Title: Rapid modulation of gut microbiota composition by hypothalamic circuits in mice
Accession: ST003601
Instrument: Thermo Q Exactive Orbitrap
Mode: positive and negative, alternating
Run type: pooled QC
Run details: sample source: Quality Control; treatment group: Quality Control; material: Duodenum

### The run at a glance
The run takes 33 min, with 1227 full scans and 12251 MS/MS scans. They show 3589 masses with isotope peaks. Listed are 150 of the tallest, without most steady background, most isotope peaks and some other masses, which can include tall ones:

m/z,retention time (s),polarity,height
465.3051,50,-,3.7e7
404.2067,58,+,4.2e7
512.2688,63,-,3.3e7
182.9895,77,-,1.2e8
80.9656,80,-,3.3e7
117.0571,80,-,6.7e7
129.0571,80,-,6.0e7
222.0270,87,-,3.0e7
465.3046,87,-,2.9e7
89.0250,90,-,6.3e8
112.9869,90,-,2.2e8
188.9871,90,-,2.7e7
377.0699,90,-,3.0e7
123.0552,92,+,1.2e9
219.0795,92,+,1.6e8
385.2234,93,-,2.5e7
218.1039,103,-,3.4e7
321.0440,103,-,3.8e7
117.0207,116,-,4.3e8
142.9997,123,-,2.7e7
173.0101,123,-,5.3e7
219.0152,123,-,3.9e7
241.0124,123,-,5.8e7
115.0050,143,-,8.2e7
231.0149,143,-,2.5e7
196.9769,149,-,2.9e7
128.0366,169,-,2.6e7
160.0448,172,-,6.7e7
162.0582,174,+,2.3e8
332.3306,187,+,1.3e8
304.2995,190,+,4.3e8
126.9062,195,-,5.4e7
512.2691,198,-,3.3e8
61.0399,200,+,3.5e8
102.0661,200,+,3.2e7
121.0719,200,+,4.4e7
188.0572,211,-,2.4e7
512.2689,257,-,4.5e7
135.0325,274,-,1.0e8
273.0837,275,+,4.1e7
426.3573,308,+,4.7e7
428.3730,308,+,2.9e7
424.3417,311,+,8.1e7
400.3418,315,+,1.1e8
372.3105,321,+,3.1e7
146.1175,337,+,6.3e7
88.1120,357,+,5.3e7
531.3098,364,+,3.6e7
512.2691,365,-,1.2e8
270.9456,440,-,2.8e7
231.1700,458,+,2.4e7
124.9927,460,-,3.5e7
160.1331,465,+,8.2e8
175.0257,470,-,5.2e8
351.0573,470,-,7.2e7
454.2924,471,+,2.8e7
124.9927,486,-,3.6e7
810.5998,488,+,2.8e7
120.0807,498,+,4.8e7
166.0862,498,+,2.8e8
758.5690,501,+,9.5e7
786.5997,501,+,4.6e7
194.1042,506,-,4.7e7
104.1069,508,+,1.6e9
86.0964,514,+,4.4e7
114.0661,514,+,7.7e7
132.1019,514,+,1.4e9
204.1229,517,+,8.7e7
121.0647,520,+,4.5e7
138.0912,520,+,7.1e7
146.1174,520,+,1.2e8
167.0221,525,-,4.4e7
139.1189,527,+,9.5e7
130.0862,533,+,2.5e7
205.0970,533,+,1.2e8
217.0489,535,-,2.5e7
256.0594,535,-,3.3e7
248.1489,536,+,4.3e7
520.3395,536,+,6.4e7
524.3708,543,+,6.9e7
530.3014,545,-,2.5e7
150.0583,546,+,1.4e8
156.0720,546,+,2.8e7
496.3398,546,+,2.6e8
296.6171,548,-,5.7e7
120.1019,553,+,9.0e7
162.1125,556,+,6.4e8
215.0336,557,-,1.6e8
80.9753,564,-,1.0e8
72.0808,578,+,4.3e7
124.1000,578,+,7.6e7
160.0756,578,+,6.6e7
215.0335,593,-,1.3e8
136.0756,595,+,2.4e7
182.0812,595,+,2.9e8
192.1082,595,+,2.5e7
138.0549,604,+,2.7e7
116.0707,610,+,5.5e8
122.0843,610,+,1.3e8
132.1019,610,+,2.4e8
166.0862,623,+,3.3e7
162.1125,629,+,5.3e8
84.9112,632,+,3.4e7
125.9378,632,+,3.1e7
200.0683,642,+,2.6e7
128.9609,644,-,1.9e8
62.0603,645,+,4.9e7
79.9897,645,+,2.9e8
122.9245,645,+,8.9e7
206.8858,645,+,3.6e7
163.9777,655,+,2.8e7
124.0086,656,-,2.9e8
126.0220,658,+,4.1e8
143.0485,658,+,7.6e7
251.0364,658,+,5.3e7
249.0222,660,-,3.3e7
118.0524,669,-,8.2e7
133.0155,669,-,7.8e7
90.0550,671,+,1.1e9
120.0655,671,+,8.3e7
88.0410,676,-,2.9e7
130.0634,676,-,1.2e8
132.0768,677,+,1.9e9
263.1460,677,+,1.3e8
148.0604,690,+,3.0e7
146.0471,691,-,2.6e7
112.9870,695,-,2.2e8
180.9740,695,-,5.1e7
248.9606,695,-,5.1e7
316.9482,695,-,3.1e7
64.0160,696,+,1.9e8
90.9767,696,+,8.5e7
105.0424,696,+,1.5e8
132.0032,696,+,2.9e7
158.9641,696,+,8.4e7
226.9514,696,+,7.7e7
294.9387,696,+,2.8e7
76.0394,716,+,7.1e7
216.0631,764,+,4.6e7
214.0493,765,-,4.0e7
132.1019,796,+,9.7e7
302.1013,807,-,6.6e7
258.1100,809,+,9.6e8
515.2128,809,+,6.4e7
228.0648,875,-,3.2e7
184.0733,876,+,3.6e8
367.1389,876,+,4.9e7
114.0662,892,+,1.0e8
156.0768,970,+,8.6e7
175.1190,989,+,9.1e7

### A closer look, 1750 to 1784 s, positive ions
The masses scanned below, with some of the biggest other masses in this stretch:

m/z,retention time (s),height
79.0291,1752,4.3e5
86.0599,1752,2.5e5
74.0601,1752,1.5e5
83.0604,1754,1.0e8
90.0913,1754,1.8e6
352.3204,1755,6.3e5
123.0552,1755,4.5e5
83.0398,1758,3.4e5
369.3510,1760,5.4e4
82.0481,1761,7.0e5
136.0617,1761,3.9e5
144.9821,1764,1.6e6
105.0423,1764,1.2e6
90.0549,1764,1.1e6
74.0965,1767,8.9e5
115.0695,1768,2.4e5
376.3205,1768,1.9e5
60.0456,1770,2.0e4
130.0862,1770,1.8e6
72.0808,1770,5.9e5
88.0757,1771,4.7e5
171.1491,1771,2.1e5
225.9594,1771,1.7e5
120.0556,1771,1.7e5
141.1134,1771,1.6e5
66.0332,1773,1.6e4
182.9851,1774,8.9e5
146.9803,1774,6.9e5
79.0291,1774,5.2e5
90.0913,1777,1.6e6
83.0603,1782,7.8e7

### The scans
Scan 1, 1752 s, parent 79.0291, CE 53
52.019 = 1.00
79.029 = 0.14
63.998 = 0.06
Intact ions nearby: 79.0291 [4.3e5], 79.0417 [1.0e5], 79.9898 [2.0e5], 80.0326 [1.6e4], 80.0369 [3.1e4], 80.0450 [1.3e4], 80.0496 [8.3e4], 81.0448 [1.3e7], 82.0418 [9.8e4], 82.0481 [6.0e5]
Ion C4H3N2+, likely [M+H]+ of C4H2N2; structure open. Estimated probability 0.93.
Structure candidates for C4H2N2 [M+H]+, most likely first: fumaronitrile, N#CC=CC#N (37%); none of these (63%)
Peaks: 79.029 C4H3N2+ (precursor); 52.019 C3H2N+ (loss of HCN)

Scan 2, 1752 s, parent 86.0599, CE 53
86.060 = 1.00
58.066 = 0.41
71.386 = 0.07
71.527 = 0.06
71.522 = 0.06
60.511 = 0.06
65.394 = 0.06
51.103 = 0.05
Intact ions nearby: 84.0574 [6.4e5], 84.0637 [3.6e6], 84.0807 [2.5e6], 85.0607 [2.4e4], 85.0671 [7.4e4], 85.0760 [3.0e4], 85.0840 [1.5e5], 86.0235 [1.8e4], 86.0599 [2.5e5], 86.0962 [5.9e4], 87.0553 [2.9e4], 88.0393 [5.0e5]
Ion C4H8NO+, likely [M+H]+ of C4H7NO; structure open. This scan alone may not settle the call. Estimated probability 0.83.
Peaks: 86.060 C4H8NO+ (precursor); 58.066 C3H8N+ (loss of CO)

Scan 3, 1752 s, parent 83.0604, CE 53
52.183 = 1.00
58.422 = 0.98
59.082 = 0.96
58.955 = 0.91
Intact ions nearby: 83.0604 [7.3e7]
Composition C4H7N2+; not identified further. This scan alone may not settle the call. Some main peaks are unassigned, so the spectrum may be mixed.

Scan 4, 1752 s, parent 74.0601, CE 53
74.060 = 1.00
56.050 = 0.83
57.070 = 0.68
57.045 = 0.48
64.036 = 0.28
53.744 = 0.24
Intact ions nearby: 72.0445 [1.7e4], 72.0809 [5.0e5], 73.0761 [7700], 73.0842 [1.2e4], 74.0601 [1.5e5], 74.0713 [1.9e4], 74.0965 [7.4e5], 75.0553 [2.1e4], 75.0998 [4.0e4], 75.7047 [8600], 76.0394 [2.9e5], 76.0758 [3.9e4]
Ion C3H8NO+, likely [M+H]+ of C3H7NO; structure open. The spectrum may be mixed.

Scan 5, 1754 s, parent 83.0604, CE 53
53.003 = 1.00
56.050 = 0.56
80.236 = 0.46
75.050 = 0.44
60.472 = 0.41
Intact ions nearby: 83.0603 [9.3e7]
Tentative composition C4H7N2+. Some main peaks are unassigned, so the spectrum may be mixed.

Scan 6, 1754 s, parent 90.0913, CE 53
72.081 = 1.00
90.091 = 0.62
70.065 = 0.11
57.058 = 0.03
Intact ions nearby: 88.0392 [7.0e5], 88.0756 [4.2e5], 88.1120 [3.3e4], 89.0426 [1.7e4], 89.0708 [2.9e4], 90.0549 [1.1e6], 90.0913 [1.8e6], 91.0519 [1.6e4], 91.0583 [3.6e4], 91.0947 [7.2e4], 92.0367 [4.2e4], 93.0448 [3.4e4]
[M+H]+ of C4H11NO, probably Dimethylethanolamine, CN(C)CCO. Estimated probability 0.77. Class: Organonitrogen compounds.
Structure candidates for C4H11NO [M+H]+, most likely first: Dimethylethanolamine, CN(C)CCO (77%); none of these (23%)
Peaks: 90.091 C4H12NO+ (precursor); 72.081 C4H10N+ (loss of H2O)

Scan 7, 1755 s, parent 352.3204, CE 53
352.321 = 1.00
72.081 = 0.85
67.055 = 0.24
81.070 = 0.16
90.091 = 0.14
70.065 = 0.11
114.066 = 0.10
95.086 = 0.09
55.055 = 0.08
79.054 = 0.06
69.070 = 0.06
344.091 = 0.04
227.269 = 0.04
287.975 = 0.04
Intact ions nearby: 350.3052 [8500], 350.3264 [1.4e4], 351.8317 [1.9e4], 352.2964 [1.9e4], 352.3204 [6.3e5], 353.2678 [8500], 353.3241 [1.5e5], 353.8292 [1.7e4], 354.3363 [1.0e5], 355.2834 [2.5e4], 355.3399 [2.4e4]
[M+H]+ of C22H41NO2; a weak lead is 2-(dimethylamino)ethyl (9Z,12Z)-octadeca-9,12-dienoate, CCCCCC=CCC=CCCCCCCCC(=O)OCCN(C)C or something close to it. Estimated probability 0.55. Class: Fatty Acyls.
Peaks: 352.321 C22H42NO2+ (precursor); 95.086 C7H11+; 90.091 C4H12NO+; 81.070 C6H9+; 79.054 C6H7+; 72.081 C4H10N+; 70.065 C4H8N+; 69.070 C5H9+; 67.055 C5H7+; 55.055 C4H7+

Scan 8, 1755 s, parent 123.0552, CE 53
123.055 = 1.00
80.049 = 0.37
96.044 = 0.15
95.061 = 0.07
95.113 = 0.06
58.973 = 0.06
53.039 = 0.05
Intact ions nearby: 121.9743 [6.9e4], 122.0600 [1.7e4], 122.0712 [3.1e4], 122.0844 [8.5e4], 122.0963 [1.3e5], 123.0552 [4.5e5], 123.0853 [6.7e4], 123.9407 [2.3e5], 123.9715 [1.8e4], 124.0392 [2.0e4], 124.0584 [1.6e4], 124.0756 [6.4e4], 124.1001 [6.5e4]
[M+H]+ of C6H6N2O, probably Nicotinamide, NC(=O)c1cccnc1. Estimated probability 0.87. Class: Pyridines and derivatives.
Structure candidates for C6H6N2O [M+H]+, most likely first: Nicotinamide, NC(=O)c1cccnc1 (87%); Isonicotinamide, NC(=O)c1ccncc1 (4%); none of these (9%)
Peaks: 123.055 C6H7N2O+ (precursor); 96.044 C5H6NO+ (loss of HCN); 95.061 C5H7N2+ (loss of CO); 80.049 C5H6N+ (loss of HNCO); 53.039 C4H5+ (loss of C2H2N2O)

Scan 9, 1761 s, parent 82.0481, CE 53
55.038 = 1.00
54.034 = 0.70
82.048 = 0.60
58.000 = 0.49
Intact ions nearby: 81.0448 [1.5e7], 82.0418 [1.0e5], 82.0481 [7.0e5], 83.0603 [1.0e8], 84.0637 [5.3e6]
Composition C4H5N2+; not identified further. The selected precursor is its M+1 isotope peak.

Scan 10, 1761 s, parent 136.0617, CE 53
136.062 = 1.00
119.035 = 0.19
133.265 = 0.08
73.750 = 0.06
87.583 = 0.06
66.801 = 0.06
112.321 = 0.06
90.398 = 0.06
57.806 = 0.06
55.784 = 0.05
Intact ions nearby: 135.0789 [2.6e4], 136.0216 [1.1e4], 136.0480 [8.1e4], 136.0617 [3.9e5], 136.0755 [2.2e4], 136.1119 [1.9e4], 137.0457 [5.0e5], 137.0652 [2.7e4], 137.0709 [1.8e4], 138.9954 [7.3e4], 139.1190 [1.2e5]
Composition C5H6N5+; not identified further. This scan alone may not settle the call.

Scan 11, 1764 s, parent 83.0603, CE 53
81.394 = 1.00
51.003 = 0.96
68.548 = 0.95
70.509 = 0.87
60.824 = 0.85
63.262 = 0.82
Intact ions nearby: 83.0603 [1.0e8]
Composition C4H7N2+; not identified further. This scan alone may not settle the call. Some main peaks are unassigned, so the spectrum may be mixed.

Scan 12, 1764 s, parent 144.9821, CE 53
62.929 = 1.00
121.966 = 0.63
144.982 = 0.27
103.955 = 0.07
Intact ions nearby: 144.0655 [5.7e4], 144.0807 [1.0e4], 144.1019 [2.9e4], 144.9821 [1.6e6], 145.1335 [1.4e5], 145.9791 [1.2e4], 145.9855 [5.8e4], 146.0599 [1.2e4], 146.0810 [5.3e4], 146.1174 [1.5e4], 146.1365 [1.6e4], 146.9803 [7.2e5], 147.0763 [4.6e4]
Likely inorganic or metal-containing ion. Estimated probability 0.80.

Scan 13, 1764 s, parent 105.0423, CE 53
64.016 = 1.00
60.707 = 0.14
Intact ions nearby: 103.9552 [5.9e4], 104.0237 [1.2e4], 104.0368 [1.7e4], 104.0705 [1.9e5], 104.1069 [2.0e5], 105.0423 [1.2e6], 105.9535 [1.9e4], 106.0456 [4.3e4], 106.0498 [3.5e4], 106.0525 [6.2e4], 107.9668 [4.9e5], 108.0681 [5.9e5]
Composition C4H6N2Na+; not identified further. This ion alone may not settle the call. Estimated probability 0.98.
Peaks: 64.016 C2H3NNa+ (loss of C2H3N)

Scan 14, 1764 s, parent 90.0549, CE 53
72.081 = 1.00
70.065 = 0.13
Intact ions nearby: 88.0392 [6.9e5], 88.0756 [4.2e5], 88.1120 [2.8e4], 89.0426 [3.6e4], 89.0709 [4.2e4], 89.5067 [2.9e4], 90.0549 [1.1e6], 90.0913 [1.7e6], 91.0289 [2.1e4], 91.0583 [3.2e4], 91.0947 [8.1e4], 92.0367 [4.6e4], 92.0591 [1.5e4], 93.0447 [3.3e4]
Composition C3H8NO2+; not identified further. Some main peaks are unassigned, so the spectrum may be mixed. The spectrum may be mixed.

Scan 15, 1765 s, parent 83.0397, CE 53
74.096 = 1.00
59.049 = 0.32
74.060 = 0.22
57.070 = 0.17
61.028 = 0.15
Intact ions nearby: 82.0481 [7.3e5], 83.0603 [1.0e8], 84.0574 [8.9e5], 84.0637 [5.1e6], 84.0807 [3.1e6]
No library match. Formula: undetermined. The spectrum may be mixed.

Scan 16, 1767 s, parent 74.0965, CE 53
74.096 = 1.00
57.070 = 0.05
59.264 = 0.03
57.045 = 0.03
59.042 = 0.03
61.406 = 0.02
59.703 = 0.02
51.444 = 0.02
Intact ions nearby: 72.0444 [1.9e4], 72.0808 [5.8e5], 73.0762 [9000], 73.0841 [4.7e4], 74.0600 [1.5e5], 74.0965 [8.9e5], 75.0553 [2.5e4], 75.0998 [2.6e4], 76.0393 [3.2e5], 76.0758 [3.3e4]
Composition C4H12N+; not identified further.

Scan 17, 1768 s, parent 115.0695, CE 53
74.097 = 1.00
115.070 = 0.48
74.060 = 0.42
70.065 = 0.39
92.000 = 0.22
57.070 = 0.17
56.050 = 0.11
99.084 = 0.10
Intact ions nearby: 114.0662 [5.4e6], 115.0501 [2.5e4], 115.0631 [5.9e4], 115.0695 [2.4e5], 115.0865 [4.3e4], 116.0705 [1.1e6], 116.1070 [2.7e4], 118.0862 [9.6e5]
Tentative composition C4H8N3O+. The selected precursor is its M+1 isotope peak.

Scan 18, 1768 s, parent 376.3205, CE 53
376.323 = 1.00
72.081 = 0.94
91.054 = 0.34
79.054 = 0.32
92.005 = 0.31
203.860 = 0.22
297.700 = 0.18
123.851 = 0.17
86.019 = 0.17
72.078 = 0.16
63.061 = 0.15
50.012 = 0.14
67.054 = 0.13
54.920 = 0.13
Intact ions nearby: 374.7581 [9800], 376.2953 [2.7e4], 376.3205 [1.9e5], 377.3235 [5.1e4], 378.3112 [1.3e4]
Ion C24H42NO2+, likely [M+H]+ of C24H41NO2; structure open. This scan alone may not settle the call. Estimated probability 0.87.
Structure candidates for C24H41NO2 [M+H]+, most likely first: CCCCCC=CCC=CCC=CCC=CCCCC(=O)OCCN(C)C (44%); CCCCCCC#CC1CCCC1CC=CCCCC(=O)OCCN(C)C (13%); N-(4-hydroxybutyl)icosa-5,8,11,14-tetraenamide, CCCCCC=CCC=CCC=CCC=CCCCC(=O)NCCCCO (6%); none of these (37%)
Peaks: 376.323 C24H42NO2+ (precursor); 91.054 C7H7+; 79.054 C6H7+; 72.081 C4H10N+; 67.054 C5H7+

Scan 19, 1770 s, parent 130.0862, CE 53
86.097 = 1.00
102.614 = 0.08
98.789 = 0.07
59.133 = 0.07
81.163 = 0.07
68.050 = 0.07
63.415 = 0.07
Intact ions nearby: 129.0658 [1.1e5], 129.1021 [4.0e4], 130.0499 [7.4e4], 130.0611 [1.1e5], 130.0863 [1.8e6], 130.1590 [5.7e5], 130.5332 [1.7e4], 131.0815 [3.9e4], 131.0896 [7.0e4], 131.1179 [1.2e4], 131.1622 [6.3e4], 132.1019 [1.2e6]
Composition C6H12NO2+; not identified further. This scan alone may not settle the call. Estimated probability 0.98.
Peaks: 86.097 C5H12N+ (loss of CO2); 68.050 C4H6N+ (loss of C2H6O2)

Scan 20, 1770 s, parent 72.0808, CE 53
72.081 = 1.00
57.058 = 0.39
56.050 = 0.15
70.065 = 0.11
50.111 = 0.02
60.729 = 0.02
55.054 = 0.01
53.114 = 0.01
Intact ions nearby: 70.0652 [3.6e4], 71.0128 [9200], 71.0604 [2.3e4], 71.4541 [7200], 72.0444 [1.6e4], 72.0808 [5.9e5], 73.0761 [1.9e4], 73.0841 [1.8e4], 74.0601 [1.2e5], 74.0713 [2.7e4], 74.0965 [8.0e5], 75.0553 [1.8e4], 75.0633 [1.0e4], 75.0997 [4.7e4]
Composition C4H10N+; not identified further. Estimated probability 1.00.
Peaks: 72.081 C4H10N+ (precursor); 56.050 C3H6N+ (loss of CH4)

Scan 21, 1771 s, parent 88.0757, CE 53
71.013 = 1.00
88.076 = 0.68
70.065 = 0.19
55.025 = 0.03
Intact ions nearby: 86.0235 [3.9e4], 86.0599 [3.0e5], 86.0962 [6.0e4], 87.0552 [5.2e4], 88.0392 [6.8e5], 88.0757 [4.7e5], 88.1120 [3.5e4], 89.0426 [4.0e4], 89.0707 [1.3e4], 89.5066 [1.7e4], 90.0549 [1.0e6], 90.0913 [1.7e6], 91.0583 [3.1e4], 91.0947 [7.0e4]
Ion C4H10NO+, likely [M+H]+ of C4H9NO; structure open. The spectrum may be mixed.

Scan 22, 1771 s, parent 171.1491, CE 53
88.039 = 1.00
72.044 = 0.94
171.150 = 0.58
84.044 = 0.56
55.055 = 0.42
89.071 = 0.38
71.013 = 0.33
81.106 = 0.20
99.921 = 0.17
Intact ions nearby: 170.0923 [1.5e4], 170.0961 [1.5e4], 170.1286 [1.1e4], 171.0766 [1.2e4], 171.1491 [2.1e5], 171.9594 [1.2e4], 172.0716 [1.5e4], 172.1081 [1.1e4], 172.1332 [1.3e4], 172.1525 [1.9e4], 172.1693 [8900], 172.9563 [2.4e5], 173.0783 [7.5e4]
Ion C9H19N2O+, likely [M+H]+ of C9H18N2O; structure open. This scan alone may not settle the call. Estimated probability 0.80.
Structure candidates for C9H18N2O [M+H]+, most likely first: 3-Cyclohexyl-1,1-dimethylurea, CN(C)C(=O)NC1CCCCC1 (31%); N,N,4,4,6-pentamethyl-5,6-dihydro-1,3-oxazin-2-amine, CC1CC(C)(C)N=C(N(C)C)O1 (3%); none of these (66%)
Peaks: 171.150 C9H19N2O+ (precursor); 89.071 C3H9N2O+ (loss of C6H10); 84.044 C4H6NO+ (loss of C5H13N); 72.044 C3H6NO+ (loss of C6H13N); 55.055 C4H7+ (loss of C5H12N2O)

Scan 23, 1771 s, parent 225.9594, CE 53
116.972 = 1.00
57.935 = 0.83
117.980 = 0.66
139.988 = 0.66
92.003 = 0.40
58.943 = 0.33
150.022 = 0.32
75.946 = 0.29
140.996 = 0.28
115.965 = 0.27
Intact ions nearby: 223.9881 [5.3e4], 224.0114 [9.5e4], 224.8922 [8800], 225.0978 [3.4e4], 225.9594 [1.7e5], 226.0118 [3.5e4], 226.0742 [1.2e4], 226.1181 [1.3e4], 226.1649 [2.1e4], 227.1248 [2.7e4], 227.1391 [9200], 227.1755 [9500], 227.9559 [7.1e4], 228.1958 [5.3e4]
Likely inorganic or metal-containing ion. Estimated probability 0.80.

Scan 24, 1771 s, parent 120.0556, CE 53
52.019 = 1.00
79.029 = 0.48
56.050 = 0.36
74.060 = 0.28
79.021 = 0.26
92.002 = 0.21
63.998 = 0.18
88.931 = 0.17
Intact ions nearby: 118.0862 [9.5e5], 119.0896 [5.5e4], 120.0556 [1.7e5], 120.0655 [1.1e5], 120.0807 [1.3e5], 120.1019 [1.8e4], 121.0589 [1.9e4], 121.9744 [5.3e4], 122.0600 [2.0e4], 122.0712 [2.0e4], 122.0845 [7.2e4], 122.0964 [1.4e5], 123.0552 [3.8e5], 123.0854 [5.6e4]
Composition C6H6N3+; not identified further. This scan alone may not settle the call. Estimated probability 0.98. The spectrum may be mixed.
Peaks: 79.029 C4H3N2+ (loss of C2H3N); 52.019 C3H2N+ (loss of C3H4N2)

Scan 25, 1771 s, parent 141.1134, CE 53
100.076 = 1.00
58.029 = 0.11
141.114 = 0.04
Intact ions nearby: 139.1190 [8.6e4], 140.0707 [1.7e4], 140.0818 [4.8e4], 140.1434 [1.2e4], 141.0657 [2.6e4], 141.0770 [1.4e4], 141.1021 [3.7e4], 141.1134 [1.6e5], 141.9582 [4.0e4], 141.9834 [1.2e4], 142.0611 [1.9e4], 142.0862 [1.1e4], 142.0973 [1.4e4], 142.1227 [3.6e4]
Tentative composition C6H13N4+.

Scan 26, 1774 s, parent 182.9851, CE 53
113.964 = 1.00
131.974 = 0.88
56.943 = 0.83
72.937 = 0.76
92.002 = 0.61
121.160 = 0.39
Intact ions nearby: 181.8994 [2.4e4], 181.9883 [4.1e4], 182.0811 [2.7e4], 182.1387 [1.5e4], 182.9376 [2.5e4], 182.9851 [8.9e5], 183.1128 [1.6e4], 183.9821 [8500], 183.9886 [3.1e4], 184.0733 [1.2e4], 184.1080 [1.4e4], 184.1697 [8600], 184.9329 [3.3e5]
Likely inorganic or metal-containing ion. Estimated probability 0.80.

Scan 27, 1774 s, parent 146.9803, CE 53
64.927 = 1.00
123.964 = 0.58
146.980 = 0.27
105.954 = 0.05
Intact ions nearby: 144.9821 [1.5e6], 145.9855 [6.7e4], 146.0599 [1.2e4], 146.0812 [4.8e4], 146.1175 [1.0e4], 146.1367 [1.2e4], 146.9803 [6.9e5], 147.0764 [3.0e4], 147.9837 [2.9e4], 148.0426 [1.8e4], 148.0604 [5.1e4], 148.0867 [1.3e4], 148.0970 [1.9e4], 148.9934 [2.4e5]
Likely inorganic or metal-containing ion. Estimated probability 0.80.

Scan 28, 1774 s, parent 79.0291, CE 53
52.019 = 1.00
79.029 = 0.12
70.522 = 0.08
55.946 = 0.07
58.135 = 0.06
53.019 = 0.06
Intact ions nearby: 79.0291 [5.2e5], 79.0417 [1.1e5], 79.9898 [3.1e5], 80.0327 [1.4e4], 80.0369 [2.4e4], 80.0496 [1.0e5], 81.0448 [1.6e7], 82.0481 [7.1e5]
Ion C4H3N2+, likely [M+H]+ of C4H2N2; structure open. Estimated probability 0.77.
Structure candidates for C4H2N2 [M+H]+, most likely first: fumaronitrile, N#CC=CC#N (13%); none of these (87%)
Peaks: 79.029 C4H3N2+ (precursor); 52.019 C3H2N+ (loss of HCN)

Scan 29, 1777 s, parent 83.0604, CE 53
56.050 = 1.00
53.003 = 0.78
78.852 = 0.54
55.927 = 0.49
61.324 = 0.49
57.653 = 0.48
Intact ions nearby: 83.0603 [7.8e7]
Ion C4H7N2+, likely [M+H]+ of C4H6N2; structure open. Some main peaks are unassigned, so the spectrum may be mixed.

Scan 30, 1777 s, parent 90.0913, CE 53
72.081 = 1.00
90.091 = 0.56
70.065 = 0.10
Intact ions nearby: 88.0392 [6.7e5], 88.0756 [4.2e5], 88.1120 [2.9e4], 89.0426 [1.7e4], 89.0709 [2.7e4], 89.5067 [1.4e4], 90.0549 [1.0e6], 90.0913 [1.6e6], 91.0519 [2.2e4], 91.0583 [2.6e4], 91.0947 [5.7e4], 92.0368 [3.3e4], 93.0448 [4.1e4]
[M+H]+ of C4H11NO, probably Dimethylethanolamine, CN(C)CCO. Estimated probability 0.77. Class: Organonitrogen compounds.
Structure candidates for C4H11NO [M+H]+, most likely first: Dimethylethanolamine, CN(C)CCO (77%); none of these (23%)
Peaks: 90.091 C4H12NO+ (precursor); 72.081 C4H10N+ (loss of H2O)

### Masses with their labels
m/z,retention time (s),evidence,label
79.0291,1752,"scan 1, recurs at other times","probably C4H2N2 [M+H]+ (perhaps background, or a peak's tail)"
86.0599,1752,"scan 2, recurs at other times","probably C4H7NO [M+H]+ (perhaps background, or a peak's tail)"
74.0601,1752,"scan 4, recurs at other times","probably C3H7NO [M+H]+ (the spectrum may be mixed) (perhaps background, or a peak's tail)"
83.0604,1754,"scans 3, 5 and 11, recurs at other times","probably C4H7N2+ (the spectrum may be mixed) (perhaps background, or a peak's tail)"
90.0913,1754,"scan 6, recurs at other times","likely Dimethylethanolamine, C4H11NO [M+H]+ (perhaps background, or a peak's tail)"
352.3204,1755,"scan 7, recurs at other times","tentatively 2-(dimethylamino)ethyl (9Z,12Z)-octadeca-9,12-dienoate or an isomer, C22H41NO2 [M+H]+ (perhaps background, or a peak's tail)"
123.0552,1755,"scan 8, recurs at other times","likely Nicotinamide, C6H6N2O [M+H]+ (perhaps background, or a peak's tail)"
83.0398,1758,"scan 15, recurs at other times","unlabelled (perhaps background, or a peak's tail)"
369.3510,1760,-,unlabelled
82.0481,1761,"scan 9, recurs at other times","perhaps an isotope peak of C4H5N2+ (perhaps background, or a peak's tail)"
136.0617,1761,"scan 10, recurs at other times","probably C5H6N5+ (perhaps background, or a peak's tail)"
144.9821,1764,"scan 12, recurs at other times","probably an inorganic or metal-containing ion (perhaps background, or a peak's tail)"
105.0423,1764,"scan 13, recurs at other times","probably C4H6N2Na+ (perhaps background, or a peak's tail)"
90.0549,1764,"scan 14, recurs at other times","probably C3H8NO2+ (the spectrum may be mixed) (perhaps background, or a peak's tail)"
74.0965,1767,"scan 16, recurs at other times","probably C4H12N+ (perhaps background, or a peak's tail)"
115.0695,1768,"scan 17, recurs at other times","perhaps an isotope peak of C4H8N3O+ (perhaps background, or a peak's tail)"
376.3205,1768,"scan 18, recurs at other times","probably C24H41NO2 [M+H]+ (perhaps background, or a peak's tail)"
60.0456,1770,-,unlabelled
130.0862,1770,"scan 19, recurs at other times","probably C6H12NO2+ (perhaps background, or a peak's tail)"
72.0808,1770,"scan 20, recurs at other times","C4H10N+ (perhaps background, or a peak's tail)"
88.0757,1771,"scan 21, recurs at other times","probably C4H9NO [M+H]+ (the spectrum may be mixed) (perhaps background, or a peak's tail)"
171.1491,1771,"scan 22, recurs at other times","probably C9H18N2O [M+H]+ (perhaps background, or a peak's tail)"
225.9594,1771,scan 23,probably an inorganic or metal-containing ion
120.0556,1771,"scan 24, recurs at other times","probably C6H6N3+ (the spectrum may be mixed) (perhaps background, or a peak's tail)"
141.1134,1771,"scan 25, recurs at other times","tentatively C6H13N4+ (perhaps background, or a peak's tail)"
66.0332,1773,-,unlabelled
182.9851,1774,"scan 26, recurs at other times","probably an inorganic or metal-containing ion (perhaps background, or a peak's tail)"
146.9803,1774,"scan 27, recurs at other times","probably an inorganic or metal-containing ion (perhaps background, or a peak's tail)"
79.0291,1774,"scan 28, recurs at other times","probably C4H2N2 [M+H]+ (perhaps background, or a peak's tail)"
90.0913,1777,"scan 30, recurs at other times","likely Dimethylethanolamine, C4H11NO [M+H]+ (perhaps background, or a peak's tail)"
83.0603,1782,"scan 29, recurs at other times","probably C4H6N2 [M+H]+ (the spectrum may be mixed) (perhaps background, or a peak's tail)"